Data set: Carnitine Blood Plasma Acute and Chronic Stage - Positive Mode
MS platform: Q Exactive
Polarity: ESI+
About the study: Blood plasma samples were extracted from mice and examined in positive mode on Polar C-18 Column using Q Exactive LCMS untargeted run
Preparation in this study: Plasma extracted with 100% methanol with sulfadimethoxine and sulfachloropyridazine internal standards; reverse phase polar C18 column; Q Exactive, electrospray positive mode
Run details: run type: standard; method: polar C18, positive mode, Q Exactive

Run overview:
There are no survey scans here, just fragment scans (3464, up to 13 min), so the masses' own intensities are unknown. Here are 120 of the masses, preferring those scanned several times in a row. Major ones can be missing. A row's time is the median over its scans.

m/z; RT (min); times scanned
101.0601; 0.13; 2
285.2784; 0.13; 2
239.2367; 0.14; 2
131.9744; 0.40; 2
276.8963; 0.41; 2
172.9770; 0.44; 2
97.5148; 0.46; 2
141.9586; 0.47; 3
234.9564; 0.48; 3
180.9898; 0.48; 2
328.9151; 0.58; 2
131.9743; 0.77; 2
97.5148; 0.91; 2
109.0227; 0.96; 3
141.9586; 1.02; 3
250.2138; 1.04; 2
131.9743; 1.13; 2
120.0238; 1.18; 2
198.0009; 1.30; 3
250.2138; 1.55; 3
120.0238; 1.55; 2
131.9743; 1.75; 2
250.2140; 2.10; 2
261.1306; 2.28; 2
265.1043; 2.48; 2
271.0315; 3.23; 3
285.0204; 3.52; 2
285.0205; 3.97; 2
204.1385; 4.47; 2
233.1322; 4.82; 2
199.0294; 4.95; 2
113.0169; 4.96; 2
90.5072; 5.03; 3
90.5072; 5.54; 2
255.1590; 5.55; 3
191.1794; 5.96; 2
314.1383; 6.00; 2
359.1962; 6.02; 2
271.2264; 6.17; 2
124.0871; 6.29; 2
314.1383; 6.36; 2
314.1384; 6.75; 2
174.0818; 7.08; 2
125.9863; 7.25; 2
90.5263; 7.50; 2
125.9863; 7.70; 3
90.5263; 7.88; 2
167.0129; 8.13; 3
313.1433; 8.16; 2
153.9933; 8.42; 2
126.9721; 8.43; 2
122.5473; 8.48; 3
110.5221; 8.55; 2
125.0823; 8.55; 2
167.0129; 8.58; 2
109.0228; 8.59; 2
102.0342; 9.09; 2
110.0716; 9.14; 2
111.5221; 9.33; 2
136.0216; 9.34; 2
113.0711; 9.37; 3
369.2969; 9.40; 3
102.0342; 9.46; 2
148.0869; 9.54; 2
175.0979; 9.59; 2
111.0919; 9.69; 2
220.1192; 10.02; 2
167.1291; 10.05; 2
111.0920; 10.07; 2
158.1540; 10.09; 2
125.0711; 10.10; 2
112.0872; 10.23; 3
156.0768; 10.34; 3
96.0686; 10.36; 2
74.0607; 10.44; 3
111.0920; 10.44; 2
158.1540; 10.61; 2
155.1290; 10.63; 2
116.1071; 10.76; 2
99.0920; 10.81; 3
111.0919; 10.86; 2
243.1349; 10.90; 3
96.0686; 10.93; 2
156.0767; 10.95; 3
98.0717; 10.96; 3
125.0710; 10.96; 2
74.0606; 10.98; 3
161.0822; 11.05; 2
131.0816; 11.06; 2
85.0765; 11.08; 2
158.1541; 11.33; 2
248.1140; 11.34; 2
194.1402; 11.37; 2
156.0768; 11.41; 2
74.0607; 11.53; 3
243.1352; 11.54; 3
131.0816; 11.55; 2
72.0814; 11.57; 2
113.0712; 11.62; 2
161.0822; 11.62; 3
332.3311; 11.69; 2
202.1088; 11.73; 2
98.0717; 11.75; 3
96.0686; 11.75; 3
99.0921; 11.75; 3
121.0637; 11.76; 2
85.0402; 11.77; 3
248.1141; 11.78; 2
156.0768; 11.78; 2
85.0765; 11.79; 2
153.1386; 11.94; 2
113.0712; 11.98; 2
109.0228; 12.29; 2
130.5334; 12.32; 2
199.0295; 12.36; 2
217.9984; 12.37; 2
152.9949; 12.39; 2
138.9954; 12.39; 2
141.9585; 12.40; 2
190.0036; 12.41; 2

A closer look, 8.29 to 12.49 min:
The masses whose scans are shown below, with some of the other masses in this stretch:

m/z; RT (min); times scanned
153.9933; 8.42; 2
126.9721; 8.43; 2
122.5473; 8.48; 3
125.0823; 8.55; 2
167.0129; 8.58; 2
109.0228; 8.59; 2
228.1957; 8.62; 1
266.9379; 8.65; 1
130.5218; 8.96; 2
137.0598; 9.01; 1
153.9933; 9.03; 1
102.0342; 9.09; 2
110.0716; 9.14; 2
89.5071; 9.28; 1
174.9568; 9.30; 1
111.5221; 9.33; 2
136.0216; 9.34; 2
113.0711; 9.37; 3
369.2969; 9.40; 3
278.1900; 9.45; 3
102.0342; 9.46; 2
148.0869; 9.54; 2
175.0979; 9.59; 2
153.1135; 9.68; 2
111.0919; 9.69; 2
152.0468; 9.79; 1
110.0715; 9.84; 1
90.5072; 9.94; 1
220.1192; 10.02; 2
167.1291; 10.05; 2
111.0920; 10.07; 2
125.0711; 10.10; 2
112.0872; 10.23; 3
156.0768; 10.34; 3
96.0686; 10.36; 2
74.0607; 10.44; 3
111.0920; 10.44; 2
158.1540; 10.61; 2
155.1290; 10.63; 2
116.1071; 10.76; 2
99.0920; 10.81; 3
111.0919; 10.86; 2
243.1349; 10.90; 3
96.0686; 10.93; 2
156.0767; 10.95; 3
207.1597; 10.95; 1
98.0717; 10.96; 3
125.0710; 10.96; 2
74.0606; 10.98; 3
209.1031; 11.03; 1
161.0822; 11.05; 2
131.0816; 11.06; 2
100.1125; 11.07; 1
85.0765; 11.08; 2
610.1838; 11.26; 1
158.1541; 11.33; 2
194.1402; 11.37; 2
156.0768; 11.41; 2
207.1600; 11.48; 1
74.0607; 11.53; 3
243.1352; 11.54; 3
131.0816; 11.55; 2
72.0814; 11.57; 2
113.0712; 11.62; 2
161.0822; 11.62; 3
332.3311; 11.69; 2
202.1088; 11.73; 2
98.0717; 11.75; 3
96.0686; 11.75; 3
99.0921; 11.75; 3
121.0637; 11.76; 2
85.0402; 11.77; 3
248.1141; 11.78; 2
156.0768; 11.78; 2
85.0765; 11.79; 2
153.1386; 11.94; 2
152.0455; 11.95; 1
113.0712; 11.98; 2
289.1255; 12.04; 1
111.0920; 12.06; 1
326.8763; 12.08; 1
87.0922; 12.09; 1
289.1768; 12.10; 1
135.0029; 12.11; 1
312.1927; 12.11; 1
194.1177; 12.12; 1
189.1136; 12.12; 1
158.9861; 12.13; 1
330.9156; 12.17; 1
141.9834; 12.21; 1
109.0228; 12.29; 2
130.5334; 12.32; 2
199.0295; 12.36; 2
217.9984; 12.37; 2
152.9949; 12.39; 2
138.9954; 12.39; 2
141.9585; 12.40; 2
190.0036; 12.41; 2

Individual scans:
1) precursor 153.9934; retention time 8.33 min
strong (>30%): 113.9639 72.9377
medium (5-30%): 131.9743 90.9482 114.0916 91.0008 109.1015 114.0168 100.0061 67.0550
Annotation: Probably not a sample metabolite as such: iron adduct ion, FeC3H6N4+. Estimated probability 0.88.

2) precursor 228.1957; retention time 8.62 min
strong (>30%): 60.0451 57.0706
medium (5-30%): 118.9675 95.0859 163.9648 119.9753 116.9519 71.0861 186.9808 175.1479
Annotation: C13H26NO2+; most likely C13H25NO2 as [M+H]+. No structure assigned. Estimated probability 0.78.
Peak formulas, by exact mass:
- m/z 175.1479 C13H19+ (loss of 2 H2O + NH3)
- m/z 95.0859 C7H11+
- m/z 71.0861 C5H11+
- m/z 60.0451 C2H6NO+
- m/z 57.0706 C4H9+

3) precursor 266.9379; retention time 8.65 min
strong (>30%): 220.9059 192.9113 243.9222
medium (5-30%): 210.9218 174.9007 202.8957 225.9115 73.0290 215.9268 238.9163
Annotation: Likely inorganic or metal-containing ion. Estimated probability 0.80.

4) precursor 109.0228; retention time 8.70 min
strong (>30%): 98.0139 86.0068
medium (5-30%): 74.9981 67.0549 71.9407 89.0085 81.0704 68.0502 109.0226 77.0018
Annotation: No formula scored well. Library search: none.

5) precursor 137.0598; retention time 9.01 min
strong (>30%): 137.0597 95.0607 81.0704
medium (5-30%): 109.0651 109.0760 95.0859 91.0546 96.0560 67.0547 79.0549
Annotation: C8H9O2+; most likely C8H8O2 as [M+H]+. No structure assigned.

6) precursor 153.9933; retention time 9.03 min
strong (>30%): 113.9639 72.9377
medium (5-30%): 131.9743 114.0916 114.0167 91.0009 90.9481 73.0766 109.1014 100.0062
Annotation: Probably not a sample metabolite as such: iron adduct ion, FeC3H6N4+. Estimated probability 0.88.

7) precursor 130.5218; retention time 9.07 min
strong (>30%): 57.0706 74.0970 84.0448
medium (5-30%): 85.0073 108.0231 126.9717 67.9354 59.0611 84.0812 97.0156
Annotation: No formula scored well. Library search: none.

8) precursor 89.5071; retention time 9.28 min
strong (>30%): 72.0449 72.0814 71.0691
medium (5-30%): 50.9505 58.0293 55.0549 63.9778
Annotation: No formula scored well. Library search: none.

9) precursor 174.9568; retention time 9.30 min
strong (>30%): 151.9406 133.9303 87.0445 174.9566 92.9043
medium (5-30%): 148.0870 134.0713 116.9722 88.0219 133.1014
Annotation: Likely inorganic or metal-containing ion. Estimated probability 0.80.

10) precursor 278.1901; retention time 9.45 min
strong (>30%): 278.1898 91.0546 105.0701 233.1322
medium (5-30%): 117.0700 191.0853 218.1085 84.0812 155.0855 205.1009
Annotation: [M+H]+ of Amitriptyline (C20H23N); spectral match. CN(C)CCC=C1c2ccccc2CCc2ccccc21. Compound class: Benzenoids / Dibenzocycloheptenes.
Peak formulas, by exact mass:
- m/z 278.1898 C20H24N+ precursor
- m/z 233.1322 C18H17+ (loss of C2H7N)
- m/z 218.1085 C17H14+•
- m/z 205.1009 C16H13+ (*C=C1c2ccccc2CCc2ccccc21)
- m/z 191.0853 C15H11+ (loss of C5H13N)
- m/z 155.0855 C12H11+
- m/z 117.0700 C9H9+
- m/z 105.0701 C8H9+
- m/z 91.0546 C7H7+ benzyl/tropylium
- m/z 84.0812 C5H10N+

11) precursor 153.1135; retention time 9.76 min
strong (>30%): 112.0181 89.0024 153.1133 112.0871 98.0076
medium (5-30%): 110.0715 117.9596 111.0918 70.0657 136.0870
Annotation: The ion is C7H13N4+.

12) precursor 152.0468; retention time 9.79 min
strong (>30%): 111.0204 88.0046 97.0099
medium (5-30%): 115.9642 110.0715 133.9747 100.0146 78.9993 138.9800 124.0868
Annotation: No formula scored well. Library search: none.

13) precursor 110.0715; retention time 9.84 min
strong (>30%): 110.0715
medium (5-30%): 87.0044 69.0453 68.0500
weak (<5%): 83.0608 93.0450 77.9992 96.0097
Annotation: Best ion formula, uncertain: C5H8N3+. Estimated probability 0.76.
Peak formulas, by exact mass:
- m/z 110.0715 C5H8N3+ precursor
- m/z 93.0450 C5H5N2+ (loss of NH3)
- m/z 83.0608 C4H7N2+ (loss of HCN)
- m/z 69.0453 C3H5N2+ (loss of C2H3N)
- m/z 68.0500 C4H6N+ (loss of CH2N2)

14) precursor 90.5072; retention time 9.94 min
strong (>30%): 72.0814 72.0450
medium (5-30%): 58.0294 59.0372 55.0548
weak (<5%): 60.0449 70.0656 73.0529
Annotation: No formula scored well. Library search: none.

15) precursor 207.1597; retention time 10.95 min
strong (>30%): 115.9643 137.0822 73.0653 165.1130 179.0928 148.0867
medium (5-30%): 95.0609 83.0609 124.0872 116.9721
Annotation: Best ion formula, uncertain: C10H23O4+. This spectrum alone may not be enough to confirm it. Some main peaks are unassigned, so the spectrum may be mixed.

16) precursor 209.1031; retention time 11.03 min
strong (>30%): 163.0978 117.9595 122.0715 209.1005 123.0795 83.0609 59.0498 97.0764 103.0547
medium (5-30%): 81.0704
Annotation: C9H13N4O2+; most likely C9H12N4O2 as [M+H]+. No structure assigned. A better scan would help confirm this. Estimated probability 0.73.
Peak formulas, by exact mass:
- m/z 163.0978 C8H11N4+ (loss of CH2O2)
- m/z 123.0795 C6H9N3+•
- m/z 122.0715 C6H8N3+ (loss of C3H5NO2)
- m/z 97.0764 C5H9N2+
- m/z 83.0609 C4H7N2+
- m/z 81.0704 C6H9+
- m/z 59.0498 C3H7O+

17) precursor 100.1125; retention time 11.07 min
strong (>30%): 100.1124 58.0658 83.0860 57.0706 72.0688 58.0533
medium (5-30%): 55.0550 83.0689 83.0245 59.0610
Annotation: C6H14N+; most likely C6H13N as [M+H]+. No structure assigned.

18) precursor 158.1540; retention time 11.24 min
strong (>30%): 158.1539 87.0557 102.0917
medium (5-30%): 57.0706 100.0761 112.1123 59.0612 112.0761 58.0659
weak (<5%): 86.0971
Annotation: C9H20NO+; most likely C9H19NO as [M+H]+. No structure assigned. Estimated probability 0.91.
Peak formulas, by exact mass:
- m/z 158.1539 C9H20NO+ precursor
- m/z 112.1123 C7H14N+ (loss of C2H6O)
- m/z 102.0917 C5H12NO+ (loss of C4H8)
- m/z 100.0761 C5H10NO+ (loss of C4H10)
- m/z 86.0971 C5H12N+ (loss of C4H8O)
- m/z 58.0659 C3H8N+
- m/z 57.0706 C4H9+

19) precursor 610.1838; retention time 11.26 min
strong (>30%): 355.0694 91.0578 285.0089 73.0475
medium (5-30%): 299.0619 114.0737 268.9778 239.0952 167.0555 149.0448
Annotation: Likely siloxane background ion. Estimated probability 0.95.

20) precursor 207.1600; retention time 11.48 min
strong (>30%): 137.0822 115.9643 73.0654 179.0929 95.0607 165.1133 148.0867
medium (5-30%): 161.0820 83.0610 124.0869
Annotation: Mass differences fit C3H6 to 165.1133, C3H9N to 148.0867. By mass alone: 148.0867 C8H10N3+, 137.0822 C6H9N4+, 124.0869 C6H10N3+, 95.0607 C5H7N2+, 83.0610 C4H7N2+, 73.0654 C4H9O+. No formula scored well. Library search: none.

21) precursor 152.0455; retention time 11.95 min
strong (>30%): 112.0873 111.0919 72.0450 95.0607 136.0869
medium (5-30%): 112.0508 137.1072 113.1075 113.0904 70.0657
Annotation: By mass alone: 112.0508 C4H6N3O+, 72.0450 C3H6NO+. No formula scored well. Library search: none.

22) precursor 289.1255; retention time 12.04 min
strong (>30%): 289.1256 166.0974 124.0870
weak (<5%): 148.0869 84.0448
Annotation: By mass alone: 166.0974 C8H12N3O+, 148.0869 C8H10N3+, 124.0870 C6H10N3+. Candidate ion formulas, none certain: C9H17N6O5+ 0.18. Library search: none.

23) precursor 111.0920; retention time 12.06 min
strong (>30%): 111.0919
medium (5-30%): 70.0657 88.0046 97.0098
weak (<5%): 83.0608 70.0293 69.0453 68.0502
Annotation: The ion is C6H11N2+.

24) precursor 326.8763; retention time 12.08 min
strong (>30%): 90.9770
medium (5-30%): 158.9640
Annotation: Probably not a sample metabolite as such: salt cluster ion, C2H6O6Cl2Na4K+. Estimated probability 0.97.

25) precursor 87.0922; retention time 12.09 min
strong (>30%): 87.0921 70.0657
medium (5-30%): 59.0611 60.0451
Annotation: C4H11N2+; most likely C4H10N2 as [M+H]+. No structure assigned. Estimated probability 0.83.
Peak formulas, by exact mass:
- m/z 87.0921 C4H11N2+ precursor
- m/z 70.0657 C4H8N+ (loss of NH3)
- m/z 59.0611 C2H7N2+ (loss of C2H4)

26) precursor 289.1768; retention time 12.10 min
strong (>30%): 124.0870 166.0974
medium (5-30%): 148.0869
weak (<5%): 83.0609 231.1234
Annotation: C14H21N6O+; most likely C14H20N6O as [M+H]+. No structure assigned. A better scan would help confirm this. Estimated probability 0.82.
Peak formulas, by exact mass:
- m/z 231.1234 C12H15N4O+ (loss of C2H6N2)
- m/z 166.0974 C8H12N3O+
- m/z 148.0869 C8H10N3+
- m/z 124.0870 C6H10N3+
- m/z 83.0609 C4H7N2+

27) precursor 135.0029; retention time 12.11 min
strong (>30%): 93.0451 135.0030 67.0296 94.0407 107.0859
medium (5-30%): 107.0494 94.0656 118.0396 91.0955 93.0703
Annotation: No formula scored well. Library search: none.

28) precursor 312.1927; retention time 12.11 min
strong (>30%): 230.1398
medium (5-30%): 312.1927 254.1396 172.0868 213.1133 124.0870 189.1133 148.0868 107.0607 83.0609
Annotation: By mass alone: 148.0868 C8H10N3+, 124.0870 C6H10N3+, 107.0607 C6H7N2+, 83.0609 C4H7N2+. Candidate ion formulas, none certain: C16H22N7+ 0.08. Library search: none.

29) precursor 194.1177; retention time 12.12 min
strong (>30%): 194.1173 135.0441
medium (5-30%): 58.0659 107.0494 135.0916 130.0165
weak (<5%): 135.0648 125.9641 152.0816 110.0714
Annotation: C11H16NO2+; most likely C11H15NO2 as [M+H]+. No structure assigned. A better scan would help confirm this. Estimated probability 0.85.
Structure candidates for C11H15NO2 [M+H]+, most likely first:
- Butyl 4-aminobenzoate, CCCCOC(=O)c1ccc(N)cc1 (6%)
- pentyl pyridine-4-carboxylate, CCCCCOC(=O)c1ccncc1 (4%)
- none of these (90%)
Peak formulas, by exact mass:
- m/z 194.1173 C11H16NO2+ precursor
- m/z 135.0441 C8H7O2+ (loss of C3H9N)
- m/z 107.0494 C7H7O+ (loss of C4H9NO)
- m/z 58.0659 C3H8N+

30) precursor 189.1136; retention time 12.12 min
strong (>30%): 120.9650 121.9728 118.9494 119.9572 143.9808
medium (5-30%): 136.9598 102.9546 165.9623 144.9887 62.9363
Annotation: The ion is C10H13N4+. May be an in-source fragment. Some main peaks are unassigned, so the spectrum may be mixed.

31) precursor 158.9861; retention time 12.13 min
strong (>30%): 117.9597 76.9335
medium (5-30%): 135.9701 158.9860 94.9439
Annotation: Likely inorganic or metal-containing ion. Estimated probability 0.80.

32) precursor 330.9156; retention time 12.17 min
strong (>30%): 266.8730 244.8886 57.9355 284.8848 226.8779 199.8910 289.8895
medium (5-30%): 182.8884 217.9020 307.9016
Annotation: Likely inorganic or metal-containing ion. Estimated probability 0.80.

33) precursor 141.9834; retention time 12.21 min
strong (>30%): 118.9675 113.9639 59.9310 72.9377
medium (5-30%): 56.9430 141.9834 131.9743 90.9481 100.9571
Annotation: Likely inorganic or metal-containing ion. Estimated probability 0.80.

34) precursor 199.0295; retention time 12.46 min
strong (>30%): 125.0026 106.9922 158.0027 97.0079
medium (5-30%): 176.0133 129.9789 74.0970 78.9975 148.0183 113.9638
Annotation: No formula scored well. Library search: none.

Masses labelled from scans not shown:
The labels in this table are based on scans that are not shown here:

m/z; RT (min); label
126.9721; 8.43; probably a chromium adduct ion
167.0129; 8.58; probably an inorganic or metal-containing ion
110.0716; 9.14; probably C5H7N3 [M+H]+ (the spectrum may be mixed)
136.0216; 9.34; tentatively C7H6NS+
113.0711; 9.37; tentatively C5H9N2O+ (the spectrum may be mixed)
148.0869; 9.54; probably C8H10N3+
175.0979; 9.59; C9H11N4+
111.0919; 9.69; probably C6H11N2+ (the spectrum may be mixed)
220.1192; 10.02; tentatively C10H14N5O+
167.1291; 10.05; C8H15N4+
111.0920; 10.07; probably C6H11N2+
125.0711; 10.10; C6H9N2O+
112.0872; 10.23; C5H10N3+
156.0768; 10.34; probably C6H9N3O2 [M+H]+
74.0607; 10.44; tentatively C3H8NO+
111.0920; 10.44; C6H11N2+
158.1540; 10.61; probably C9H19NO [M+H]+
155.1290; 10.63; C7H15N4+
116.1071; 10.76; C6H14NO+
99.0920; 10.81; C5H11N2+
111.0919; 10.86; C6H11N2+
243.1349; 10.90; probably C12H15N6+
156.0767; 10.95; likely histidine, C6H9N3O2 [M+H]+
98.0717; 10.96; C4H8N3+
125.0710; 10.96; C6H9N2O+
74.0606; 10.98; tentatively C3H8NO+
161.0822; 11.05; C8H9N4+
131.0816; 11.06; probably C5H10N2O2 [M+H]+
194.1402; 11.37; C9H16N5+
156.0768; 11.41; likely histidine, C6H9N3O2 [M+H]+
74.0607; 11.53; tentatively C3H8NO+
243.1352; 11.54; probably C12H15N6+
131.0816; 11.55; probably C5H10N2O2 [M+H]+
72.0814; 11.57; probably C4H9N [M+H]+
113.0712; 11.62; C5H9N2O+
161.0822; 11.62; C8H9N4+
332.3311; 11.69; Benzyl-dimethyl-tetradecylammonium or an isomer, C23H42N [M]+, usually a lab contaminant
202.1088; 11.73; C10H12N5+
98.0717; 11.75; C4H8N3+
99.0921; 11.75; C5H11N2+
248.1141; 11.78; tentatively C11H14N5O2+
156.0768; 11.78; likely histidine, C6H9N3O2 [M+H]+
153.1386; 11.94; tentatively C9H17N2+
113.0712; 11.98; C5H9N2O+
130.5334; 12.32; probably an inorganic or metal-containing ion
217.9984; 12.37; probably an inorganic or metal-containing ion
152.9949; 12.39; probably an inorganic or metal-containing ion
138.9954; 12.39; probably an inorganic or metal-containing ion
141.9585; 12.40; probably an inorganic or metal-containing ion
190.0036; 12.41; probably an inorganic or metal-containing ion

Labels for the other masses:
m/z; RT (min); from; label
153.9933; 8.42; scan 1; probably an iron adduct ion
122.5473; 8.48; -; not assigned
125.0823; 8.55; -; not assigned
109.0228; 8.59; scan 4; not assigned
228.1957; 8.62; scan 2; probably C13H25NO2 [M+H]+
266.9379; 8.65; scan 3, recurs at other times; probably an inorganic or metal-containing ion (perhaps background, or a peak's tail)
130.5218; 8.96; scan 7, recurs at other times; not assigned (perhaps background, or a peak's tail)
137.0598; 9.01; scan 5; probably C8H8O2 [M+H]+
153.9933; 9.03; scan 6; probably an iron adduct ion
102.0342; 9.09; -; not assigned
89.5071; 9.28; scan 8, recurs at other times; not assigned (perhaps background, or a peak's tail)
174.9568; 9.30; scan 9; probably an inorganic or metal-containing ion
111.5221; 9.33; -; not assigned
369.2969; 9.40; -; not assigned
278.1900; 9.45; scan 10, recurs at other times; putatively Amitriptyline, C20H23N [M+H]+ (perhaps background, or a peak's tail)
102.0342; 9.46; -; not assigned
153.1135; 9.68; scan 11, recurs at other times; probably C7H13N4+ (perhaps background, or a peak's tail)
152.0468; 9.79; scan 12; not assigned
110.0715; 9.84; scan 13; tentatively C5H8N3+
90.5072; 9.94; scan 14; not assigned
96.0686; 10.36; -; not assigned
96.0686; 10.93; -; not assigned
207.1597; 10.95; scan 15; tentatively C10H23O4+ (the spectrum may be mixed)
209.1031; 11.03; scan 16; probably C9H12N4O2 [M+H]+
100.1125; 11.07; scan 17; probably C6H13N [M+H]+
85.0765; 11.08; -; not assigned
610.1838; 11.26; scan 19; probably a siloxane background ion
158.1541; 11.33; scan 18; probably C9H19NO [M+H]+
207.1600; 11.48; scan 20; not assigned
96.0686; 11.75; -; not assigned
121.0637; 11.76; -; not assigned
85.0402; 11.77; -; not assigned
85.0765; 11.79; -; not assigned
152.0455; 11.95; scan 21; not assigned
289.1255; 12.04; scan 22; not assigned
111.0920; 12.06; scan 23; probably C6H11N2+
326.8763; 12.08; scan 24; probably a salt cluster ion
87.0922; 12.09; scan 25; probably C4H10N2 [M+H]+
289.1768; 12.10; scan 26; probably C14H20N6O [M+H]+
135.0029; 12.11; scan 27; not assigned
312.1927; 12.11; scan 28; not assigned
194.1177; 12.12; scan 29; probably C11H15NO2 [M+H]+
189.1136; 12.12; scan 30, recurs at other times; probably C10H13N4+ (the spectrum may be mixed) (perhaps background, or a peak's tail)
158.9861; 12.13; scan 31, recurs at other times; probably an inorganic or metal-containing ion (perhaps background, or a peak's tail)
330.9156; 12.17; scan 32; probably an inorganic or metal-containing ion
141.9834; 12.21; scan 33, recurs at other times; probably an inorganic or metal-containing ion (perhaps background, or a peak's tail)
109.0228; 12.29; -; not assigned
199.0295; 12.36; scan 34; not assigned